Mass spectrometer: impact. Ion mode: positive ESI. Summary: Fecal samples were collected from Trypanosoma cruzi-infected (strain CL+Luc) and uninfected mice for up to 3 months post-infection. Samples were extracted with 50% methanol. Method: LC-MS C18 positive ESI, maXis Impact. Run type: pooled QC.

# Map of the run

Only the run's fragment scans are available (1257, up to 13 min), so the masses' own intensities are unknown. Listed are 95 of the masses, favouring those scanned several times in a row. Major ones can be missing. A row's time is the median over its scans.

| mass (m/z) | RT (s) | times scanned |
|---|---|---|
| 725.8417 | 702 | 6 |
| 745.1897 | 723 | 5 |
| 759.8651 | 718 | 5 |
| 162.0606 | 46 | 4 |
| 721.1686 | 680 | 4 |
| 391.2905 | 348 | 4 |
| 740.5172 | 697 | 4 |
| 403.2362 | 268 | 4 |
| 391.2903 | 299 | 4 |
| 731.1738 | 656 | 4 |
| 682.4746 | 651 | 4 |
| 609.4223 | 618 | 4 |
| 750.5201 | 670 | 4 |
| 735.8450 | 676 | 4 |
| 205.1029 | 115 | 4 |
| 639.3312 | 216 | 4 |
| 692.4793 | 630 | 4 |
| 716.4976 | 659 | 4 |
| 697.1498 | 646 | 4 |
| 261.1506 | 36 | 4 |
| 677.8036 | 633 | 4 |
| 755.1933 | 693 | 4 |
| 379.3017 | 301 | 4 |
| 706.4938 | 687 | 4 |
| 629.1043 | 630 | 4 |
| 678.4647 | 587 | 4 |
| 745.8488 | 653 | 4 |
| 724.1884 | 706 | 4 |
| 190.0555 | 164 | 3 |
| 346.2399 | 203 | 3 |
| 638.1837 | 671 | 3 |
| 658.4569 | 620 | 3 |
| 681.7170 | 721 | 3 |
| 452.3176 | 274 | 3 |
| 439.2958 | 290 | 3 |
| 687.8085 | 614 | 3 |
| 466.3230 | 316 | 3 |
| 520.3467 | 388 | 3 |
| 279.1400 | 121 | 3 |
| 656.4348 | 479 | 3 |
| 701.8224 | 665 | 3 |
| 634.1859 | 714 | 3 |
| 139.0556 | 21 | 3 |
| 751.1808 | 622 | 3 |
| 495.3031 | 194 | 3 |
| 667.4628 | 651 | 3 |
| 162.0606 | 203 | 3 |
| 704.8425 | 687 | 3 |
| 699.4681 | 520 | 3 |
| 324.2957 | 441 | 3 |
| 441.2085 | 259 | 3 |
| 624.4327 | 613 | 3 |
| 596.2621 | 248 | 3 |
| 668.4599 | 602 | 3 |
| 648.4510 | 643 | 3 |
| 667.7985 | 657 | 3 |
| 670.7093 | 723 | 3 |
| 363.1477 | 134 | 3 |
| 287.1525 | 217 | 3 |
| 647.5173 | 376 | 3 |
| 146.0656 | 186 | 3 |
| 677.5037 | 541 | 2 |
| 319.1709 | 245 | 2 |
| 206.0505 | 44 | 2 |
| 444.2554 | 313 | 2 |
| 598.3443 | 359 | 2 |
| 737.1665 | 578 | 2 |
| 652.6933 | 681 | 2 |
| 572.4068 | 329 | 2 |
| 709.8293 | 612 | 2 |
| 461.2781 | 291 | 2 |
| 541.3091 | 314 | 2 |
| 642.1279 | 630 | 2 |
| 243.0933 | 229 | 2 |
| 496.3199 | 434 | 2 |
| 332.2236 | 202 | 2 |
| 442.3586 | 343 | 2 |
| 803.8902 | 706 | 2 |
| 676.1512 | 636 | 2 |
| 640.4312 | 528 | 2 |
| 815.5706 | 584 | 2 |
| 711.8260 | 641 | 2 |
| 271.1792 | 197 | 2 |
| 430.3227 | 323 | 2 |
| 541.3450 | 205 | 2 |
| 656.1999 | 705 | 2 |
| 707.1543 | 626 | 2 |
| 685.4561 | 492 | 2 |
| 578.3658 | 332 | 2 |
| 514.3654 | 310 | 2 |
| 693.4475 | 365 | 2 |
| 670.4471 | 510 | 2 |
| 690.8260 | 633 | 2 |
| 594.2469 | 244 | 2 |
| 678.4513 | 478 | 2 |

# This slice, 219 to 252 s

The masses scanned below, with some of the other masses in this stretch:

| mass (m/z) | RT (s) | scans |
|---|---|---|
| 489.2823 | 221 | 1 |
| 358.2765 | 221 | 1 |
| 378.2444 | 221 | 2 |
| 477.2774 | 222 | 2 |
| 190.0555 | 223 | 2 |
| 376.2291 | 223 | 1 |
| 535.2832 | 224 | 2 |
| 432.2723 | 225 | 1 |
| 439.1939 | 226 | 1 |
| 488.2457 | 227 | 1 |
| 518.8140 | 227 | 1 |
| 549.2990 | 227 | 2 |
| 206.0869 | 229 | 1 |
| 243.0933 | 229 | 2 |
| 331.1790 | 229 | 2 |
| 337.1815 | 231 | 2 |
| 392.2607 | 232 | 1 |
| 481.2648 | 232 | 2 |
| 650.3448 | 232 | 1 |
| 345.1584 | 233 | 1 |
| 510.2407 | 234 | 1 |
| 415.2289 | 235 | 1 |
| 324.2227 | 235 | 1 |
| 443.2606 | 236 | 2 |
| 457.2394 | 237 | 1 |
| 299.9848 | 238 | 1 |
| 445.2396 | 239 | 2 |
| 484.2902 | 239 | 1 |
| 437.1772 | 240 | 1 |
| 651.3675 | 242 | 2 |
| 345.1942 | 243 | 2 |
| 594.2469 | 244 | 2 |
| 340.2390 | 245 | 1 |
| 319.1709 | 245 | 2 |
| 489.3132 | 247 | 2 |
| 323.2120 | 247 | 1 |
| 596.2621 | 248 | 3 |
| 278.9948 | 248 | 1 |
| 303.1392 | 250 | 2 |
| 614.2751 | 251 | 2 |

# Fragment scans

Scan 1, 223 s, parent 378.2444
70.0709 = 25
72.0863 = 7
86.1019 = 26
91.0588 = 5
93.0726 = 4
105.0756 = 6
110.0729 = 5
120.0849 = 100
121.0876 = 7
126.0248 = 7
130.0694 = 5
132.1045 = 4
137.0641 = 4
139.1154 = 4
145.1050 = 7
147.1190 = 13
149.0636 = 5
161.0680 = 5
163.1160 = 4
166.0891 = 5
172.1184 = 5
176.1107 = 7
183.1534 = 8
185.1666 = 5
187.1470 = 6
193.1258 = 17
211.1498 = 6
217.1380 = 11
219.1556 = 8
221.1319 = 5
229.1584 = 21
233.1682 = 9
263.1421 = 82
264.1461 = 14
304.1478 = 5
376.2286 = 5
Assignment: Tentative composition C20H32N3O4+. Much of the strong signal is not assigned to this ion.

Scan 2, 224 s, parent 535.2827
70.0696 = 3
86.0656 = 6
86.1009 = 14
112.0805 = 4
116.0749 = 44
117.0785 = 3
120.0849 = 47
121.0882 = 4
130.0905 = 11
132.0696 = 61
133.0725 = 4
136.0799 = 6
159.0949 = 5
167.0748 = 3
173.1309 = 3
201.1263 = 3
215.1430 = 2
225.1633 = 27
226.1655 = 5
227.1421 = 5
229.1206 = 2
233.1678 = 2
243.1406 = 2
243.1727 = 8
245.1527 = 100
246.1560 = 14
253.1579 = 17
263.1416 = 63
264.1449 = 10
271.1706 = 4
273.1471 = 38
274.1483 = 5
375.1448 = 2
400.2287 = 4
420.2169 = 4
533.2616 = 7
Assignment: C26H39N4O8+; most likely C26H38N4O8 as [M+H]+. No structure assigned. Class: Polypeptides. A better scan would help confirm this.
Assigned peaks: m/z 420.2169 C21H30N3O6+; m/z 273.1471 C12H21N2O5+; m/z 263.1416 C14H19N2O3+; m/z 245.1527 C11H21N2O4+; m/z 243.1727 C12H23N2O3+; m/z 227.1421 C11H19N2O3+; m/z 225.1633 C17H21+

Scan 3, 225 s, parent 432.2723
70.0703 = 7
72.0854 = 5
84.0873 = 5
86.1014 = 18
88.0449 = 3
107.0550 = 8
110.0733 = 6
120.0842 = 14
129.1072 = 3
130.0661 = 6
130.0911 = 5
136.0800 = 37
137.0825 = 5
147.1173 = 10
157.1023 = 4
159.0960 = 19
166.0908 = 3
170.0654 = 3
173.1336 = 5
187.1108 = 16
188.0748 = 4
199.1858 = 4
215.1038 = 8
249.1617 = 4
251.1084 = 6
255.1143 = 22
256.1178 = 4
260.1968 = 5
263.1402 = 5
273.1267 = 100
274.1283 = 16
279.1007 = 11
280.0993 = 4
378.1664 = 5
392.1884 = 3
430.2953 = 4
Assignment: No confident formula. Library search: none.

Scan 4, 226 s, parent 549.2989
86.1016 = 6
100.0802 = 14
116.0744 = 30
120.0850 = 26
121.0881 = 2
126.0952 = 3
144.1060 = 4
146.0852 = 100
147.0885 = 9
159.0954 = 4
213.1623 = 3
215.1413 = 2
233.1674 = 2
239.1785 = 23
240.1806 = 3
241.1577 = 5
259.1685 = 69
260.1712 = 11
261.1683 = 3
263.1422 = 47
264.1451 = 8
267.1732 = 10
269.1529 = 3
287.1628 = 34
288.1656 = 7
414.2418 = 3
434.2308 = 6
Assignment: Tentative composition C27H41N4O8+.
Assigned peaks: m/z 434.2308 C22H32N3O6+; m/z 287.1628 C13H23N2O5+; m/z 267.1732 C14H23N2O3+; m/z 241.1577 C12H21N2O3+; m/z 239.1785 C13H23N2O2+

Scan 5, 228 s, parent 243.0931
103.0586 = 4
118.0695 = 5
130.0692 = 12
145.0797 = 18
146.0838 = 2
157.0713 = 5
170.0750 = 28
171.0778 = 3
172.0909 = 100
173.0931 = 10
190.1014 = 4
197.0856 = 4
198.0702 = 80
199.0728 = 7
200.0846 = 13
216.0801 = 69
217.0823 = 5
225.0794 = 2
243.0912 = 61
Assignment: Tentative composition C17H11N2+. Possibly formed in the source. Much of the strong signal is not assigned to this ion.

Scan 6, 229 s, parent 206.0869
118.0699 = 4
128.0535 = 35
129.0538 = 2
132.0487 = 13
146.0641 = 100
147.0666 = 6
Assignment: Formula candidates: C8H16NO3S+, score 0.54. If right, neutral C8H15NO3S, [M+H]+. Assuming C8H16NO3S+: assigned product ions: 146.0641 C6H12NOS+, 132.0487 C5H10NOS+, 128.0535 C6H10NS+. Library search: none.

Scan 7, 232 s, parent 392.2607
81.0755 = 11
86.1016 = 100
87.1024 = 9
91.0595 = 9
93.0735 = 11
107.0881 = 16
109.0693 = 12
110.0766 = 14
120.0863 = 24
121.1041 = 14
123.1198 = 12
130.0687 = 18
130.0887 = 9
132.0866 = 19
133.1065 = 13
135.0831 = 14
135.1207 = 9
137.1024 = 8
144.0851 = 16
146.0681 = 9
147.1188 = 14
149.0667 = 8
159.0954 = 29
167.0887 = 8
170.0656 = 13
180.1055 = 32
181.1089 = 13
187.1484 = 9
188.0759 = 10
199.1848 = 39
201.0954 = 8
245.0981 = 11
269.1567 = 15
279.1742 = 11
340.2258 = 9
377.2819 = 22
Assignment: No confident formula. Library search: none.

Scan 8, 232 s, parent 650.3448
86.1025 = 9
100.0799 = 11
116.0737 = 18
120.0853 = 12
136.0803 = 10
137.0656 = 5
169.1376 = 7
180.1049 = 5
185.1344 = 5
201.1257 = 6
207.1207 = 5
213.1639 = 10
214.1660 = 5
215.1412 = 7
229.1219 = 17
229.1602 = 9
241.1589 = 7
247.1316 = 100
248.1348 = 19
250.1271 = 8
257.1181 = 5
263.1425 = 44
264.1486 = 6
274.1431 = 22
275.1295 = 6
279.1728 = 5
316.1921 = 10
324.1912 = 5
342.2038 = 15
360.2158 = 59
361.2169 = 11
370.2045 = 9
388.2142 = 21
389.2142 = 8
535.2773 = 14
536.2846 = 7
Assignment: C31H48N5O10+; most likely C31H47N5O10 as [M+H]+. No structure assigned. Class: Carboxylic acids and derivatives.
Assigned peaks: m/z 536.2846 C28H42NO9+; m/z 535.2773 C26H39N4O8+; m/z 389.2142 C14H33N2O10+; m/z 388.2142 C22H30NO5+; m/z 370.2045 C22H28NO4+; m/z 342.2038 C16H28N3O5+; m/z 316.1921 C19H26NO3+; m/z 279.1728 C15H23N2O3+; m/z 257.1181 C16H17O3+; m/z 247.1316 C10H19N2O5+; m/z 229.1602 C16H21O+; m/z 215.1412 C10H19N2O3+; m/z 213.1639 C16H21+; m/z 201.1257 C9H17N2O3+; m/z 185.1344 C14H17+

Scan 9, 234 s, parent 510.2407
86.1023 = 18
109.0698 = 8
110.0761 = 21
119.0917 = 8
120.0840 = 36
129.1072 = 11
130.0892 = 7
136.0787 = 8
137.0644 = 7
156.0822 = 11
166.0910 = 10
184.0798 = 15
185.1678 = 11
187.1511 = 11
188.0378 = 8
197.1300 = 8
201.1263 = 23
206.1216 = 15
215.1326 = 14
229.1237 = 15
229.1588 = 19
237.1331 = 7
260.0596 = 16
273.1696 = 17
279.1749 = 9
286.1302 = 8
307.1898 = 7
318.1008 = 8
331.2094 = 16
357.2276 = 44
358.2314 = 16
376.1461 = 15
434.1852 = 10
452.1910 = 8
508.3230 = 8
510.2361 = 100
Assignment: Tentative composition C26H37KN3O5+. This ion alone may not settle the call.
Assigned peaks: m/z 510.2361 C26H37KN3O5+ precursor; m/z 434.1852 C23H29KN3O3+; m/z 331.2094 C24H27O+; m/z 318.1008 C17H17KN3O+; m/z 307.1898 C18H27O4+; m/z 260.0596 C14H11KN3+; m/z 229.1237 C15H17O2+; m/z 201.1263 C9H17N2O3+; m/z 187.1511 C14H19+; m/z 156.0822 C11H10N+

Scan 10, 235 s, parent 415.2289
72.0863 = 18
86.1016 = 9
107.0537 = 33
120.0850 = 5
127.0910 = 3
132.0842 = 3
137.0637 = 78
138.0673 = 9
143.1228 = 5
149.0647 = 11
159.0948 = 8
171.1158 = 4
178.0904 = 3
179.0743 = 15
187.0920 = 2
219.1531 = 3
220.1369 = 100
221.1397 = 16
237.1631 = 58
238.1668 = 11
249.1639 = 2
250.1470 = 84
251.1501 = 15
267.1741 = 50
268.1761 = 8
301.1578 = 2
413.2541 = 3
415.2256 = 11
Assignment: Tentative composition C23H31N2O5+. A better scan would help confirm this.

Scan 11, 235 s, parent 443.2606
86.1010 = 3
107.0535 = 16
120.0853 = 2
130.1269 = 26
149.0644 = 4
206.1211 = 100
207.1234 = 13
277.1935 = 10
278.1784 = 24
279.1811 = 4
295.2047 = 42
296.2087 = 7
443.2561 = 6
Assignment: Tentative composition C25H35N2O5+. A better scan would help confirm this. Much of the strong signal is not assigned to this ion.

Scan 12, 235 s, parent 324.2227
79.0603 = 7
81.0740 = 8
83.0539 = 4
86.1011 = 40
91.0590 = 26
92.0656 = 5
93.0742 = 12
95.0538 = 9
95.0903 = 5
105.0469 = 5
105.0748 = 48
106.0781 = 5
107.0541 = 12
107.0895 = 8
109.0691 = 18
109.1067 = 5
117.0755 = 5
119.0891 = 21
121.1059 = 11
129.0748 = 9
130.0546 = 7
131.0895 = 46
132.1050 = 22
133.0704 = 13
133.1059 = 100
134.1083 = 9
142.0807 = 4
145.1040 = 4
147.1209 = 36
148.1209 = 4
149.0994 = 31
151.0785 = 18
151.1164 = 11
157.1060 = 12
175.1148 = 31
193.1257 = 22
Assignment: Formula candidates: C15H34NO4S+, score 0.15. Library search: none.

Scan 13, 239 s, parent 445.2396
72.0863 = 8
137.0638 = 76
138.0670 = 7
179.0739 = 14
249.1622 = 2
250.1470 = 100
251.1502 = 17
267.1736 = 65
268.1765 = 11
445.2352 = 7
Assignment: C24H33N2O6+; most likely C24H32N2O6 as [M+H]+. No structure assigned. A better scan would help confirm this.
Possible structures for C24H32N2O6 [M+H]+ (probability): JBIR-94, COc1cc(CCC(=O)NCCCCNC(=O)CCc2ccc(O)c(OC)c2)ccc1O, p=43%; not listed, p=57%
Assigned peaks: m/z 445.2352 C24H33N2O6+ precursor; m/z 250.1470 C14H20NO3+

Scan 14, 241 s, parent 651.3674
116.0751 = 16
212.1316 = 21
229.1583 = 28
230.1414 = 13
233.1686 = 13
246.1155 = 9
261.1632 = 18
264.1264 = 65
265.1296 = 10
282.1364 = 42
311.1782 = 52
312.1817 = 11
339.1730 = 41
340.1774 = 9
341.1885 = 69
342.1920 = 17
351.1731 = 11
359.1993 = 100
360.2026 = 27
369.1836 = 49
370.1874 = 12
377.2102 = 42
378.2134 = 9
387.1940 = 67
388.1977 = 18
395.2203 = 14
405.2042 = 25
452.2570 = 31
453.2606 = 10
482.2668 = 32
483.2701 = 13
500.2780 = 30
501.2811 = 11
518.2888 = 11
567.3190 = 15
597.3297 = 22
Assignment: C32H51N4O10+; most likely C32H50N4O10 as [M+H]+. No structure assigned. A better scan would help confirm this.
Possible structures for C32H50N4O10 [M+H]+ (probability): CC(C)CC(NC(=O)C(Cc1ccccc1)NCC(=O)C(O)C(O)C(O)CO)C(=O)NC(CC(C)C)C(=O)N1CCCC1C(=O)O (in silico), p=14%; not listed, p=86%
Assigned peaks: m/z 597.3297 C32H45N4O7+; m/z 518.2888 C27H40N3O7+; m/z 500.2780 C27H38N3O6+; m/z 395.2203 C20H31N2O6+; m/z 387.1940 C21H27N2O5+; m/z 377.2102 C20H29N2O5+; m/z 369.1836 C21H25N2O4+; m/z 359.1993 C20H27N2O4+; m/z 351.1731 C21H23N2O3+; m/z 341.1885 C20H25N2O3+; m/z 339.1730 C20H23N2O3+; m/z 311.1782 C19H23N2O2+; m/z 282.1364 C14H20NO5+; m/z 264.1264 C14H18NO4+; m/z 246.1155 C14H16NO3+; m/z 230.1414 C11H20NO4+

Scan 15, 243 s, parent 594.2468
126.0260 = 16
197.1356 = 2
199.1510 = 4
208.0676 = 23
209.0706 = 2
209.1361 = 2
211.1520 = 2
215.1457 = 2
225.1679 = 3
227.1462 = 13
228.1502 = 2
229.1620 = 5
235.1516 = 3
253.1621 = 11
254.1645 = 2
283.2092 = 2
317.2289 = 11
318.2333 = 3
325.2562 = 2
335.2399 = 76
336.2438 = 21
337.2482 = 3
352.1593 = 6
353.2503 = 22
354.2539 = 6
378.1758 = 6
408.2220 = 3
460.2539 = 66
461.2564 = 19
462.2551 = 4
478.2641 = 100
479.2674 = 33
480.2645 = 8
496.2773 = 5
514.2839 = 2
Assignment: C26H44NO10S2+; most likely C26H43NO10S2 as [M+H]+. No structure assigned. Class: Steroids and steroid derivatives.
Possible structures for C26H43NO10S2 [M+H]+ (probability): CC(CCC(=O)NCCS(=O)(=O)O)C1CCC2C3C(=O)CC4CC(OS(=O)(=O)O)CCC4(C)C3CC(O)C12C (in silico), p=4%; CC(CCC(=O)NCCS(=O)(=O)O)C1CCC2C3C(OS(=O)(=O)O)CC4CC(=O)CCC4(C)C3CC(O)C12C (in silico), p=3%; CC(CCC(=O)NCCS(=O)(=O)O)C1CCC2C3C(O)CC4CC(=O)CCC4(C)C3CC(OS(=O)(=O)O)C12C (in silico), p=3%; not listed, p=90%
Assigned peaks: m/z 496.2773 C26H42NO6S+

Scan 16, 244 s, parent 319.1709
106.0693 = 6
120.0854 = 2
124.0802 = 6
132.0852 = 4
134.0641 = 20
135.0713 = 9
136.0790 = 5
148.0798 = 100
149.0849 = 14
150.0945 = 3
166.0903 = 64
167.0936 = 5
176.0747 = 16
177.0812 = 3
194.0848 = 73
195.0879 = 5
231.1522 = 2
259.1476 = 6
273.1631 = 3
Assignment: Formula candidates: C14H27N2O4S+, score 0.53. If right, neutral C14H26N2O4S, [M+H]+. Assuming C14H27N2O4S+: fragments: 259.1476 C12H23N2O2S+, 194.0848 C7H16NO3S+, 176.0747 C7H14NO2S+, 166.0903 C6H16NO2S+, 148.0798 C6H14NOS+, 136.0790 C5H14NOS+, 134.0641 C5H12NOS+, 132.0852 C6H14NS+, 106.0693 C4H12NS+. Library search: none.

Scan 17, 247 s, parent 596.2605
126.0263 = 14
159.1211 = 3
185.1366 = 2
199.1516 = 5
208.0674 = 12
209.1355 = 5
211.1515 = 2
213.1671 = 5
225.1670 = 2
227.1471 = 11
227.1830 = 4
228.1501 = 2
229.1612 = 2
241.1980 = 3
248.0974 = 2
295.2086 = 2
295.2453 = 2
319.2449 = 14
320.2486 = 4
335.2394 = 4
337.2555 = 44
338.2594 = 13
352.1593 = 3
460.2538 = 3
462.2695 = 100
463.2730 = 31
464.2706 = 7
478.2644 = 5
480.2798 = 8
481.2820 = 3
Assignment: [M+H]+ of C26H45NO10S2; a weak lead is 3-Sulfocholyltaurine, CC(CCC(=O)NCCS(=O)(=O)O)C1CCC2C3C(O)CC4CC(OS(=O)(=O)O)CCC4(C)C3CC(O)C12C or something close to it. Class: Steroids and steroid derivatives.
Possible structures for C26H45NO10S2 [M+H]+ (probability): 3-Sulfocholyltaurine, CC(CCC(=O)NCCS(=O)(=O)O)C1CCC2C3C(O)CC4CC(OS(=O)(=O)O)CCC4(C)C3CC(O)C12C, p=40%; CC(CCC(=O)NCCS(=O)(=O)O)C1CCC2C3C(OS(=O)(=O)O)CC4CC(O)CCC4(C)C3CC(O)C12C, p=13%; CC(CCC(=O)NCCS(=O)(=O)O)C1CCC2C3C(OS(=O)(=O)O)C(O)C4CC(O)CCC4(C)C3CCC12C, p=6%; not listed, p=41%
Assigned peaks: m/z 227.1471 C13H23OS+; m/z 199.1516 C12H23S+

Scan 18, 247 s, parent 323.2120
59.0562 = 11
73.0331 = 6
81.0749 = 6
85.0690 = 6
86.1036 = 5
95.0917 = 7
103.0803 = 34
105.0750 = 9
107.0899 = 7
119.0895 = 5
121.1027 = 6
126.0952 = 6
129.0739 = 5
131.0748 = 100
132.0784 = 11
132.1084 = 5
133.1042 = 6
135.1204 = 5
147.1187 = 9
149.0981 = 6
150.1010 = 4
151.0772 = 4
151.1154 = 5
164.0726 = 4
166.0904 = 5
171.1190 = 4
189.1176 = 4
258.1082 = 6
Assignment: No confident formula. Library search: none.

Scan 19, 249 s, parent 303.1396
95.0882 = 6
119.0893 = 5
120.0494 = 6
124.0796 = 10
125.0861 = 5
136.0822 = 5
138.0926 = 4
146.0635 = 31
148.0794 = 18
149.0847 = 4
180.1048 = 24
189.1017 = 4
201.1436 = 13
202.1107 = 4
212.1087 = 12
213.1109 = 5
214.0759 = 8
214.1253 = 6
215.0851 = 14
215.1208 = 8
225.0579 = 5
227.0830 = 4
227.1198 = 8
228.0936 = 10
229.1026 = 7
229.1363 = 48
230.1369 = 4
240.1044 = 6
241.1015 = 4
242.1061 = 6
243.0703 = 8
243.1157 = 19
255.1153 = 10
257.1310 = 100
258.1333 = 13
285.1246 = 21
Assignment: Tentative composition C13H23N2O4S+. A better scan would help confirm this.
Assigned peaks: m/z 257.1310 C12H21N2O2S+; m/z 243.1157 C11H19N2O2S+; m/z 243.0703 C11H15O4S+; m/z 241.1015 C11H17N2O2S+; m/z 229.1363 C11H21N2OS+; m/z 229.1026 C10H17N2O2S+; m/z 225.0579 C11H13O3S+; m/z 215.0851 C9H15N2O2S+; m/z 214.1253 C11H20NOS+; m/z 201.1436 C10H21N2S+; m/z 189.1017 C11H13N2O+; m/z 180.1048 C7H18NO2S+; m/z 148.0794 C6H14NOS+; m/z 146.0635 C6H12NOS+; m/z 138.0926 C8H12NO+; m/z 120.0494 C4H10NOS+; m/z 119.0893 C6H15S+

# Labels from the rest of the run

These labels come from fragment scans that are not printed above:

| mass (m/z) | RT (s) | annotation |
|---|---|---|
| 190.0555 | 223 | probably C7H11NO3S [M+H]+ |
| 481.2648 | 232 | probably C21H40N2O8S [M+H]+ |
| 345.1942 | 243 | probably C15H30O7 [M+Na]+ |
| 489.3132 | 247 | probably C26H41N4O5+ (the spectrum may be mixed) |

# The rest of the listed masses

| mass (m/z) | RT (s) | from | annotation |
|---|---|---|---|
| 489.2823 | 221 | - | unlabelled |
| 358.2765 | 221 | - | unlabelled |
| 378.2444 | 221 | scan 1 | tentatively C20H32N3O4+ (the spectrum may be mixed) |
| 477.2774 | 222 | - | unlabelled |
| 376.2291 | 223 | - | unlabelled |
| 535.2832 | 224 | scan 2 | probably C26H38N4O8 [M+H]+ |
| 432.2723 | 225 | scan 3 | unlabelled |
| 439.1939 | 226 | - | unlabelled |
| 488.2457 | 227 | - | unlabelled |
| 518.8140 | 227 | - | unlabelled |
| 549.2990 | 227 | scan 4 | tentatively C27H41N4O8+ |
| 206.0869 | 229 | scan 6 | unlabelled |
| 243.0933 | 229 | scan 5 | tentatively C17H11N2+ (the spectrum may be mixed) |
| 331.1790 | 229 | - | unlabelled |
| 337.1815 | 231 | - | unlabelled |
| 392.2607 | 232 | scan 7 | unlabelled |
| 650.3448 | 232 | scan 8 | probably C31H47N5O10 [M+H]+ |
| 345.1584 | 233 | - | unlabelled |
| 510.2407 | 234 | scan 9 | tentatively C26H37KN3O5+ |
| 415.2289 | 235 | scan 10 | tentatively C23H31N2O5+ |
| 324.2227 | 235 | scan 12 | unlabelled |
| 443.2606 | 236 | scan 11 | tentatively C25H35N2O5+ (the spectrum may be mixed) |
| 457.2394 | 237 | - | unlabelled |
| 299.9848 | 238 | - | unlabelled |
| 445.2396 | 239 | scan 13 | probably C24H32N2O6 [M+H]+ |
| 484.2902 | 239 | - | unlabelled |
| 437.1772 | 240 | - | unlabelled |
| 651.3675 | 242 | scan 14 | probably C32H50N4O10 [M+H]+ |
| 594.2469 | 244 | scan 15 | probably C26H43NO10S2 [M+H]+ |
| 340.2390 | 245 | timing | probably [M+NH4]+ of the molecule that gives 345.1942 (C15H30O7) |
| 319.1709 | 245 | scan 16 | unlabelled |
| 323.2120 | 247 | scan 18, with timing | probably [M+H]+ of the molecule that gives 345.1942 (C15H30O7) |
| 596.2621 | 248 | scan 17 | tentatively 3-Sulfocholyltaurine or an isomer, C26H45NO10S2 [M+H]+ |
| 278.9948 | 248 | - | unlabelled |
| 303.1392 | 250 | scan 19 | tentatively C13H23N2O4S+ |
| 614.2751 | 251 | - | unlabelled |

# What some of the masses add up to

- At 243 s, 3 masses probably come from one molecule, C15H30O7: 345.1942 [M+Na]+, 323.2120 [M+H]+ and 340.2390 [M+NH4]+.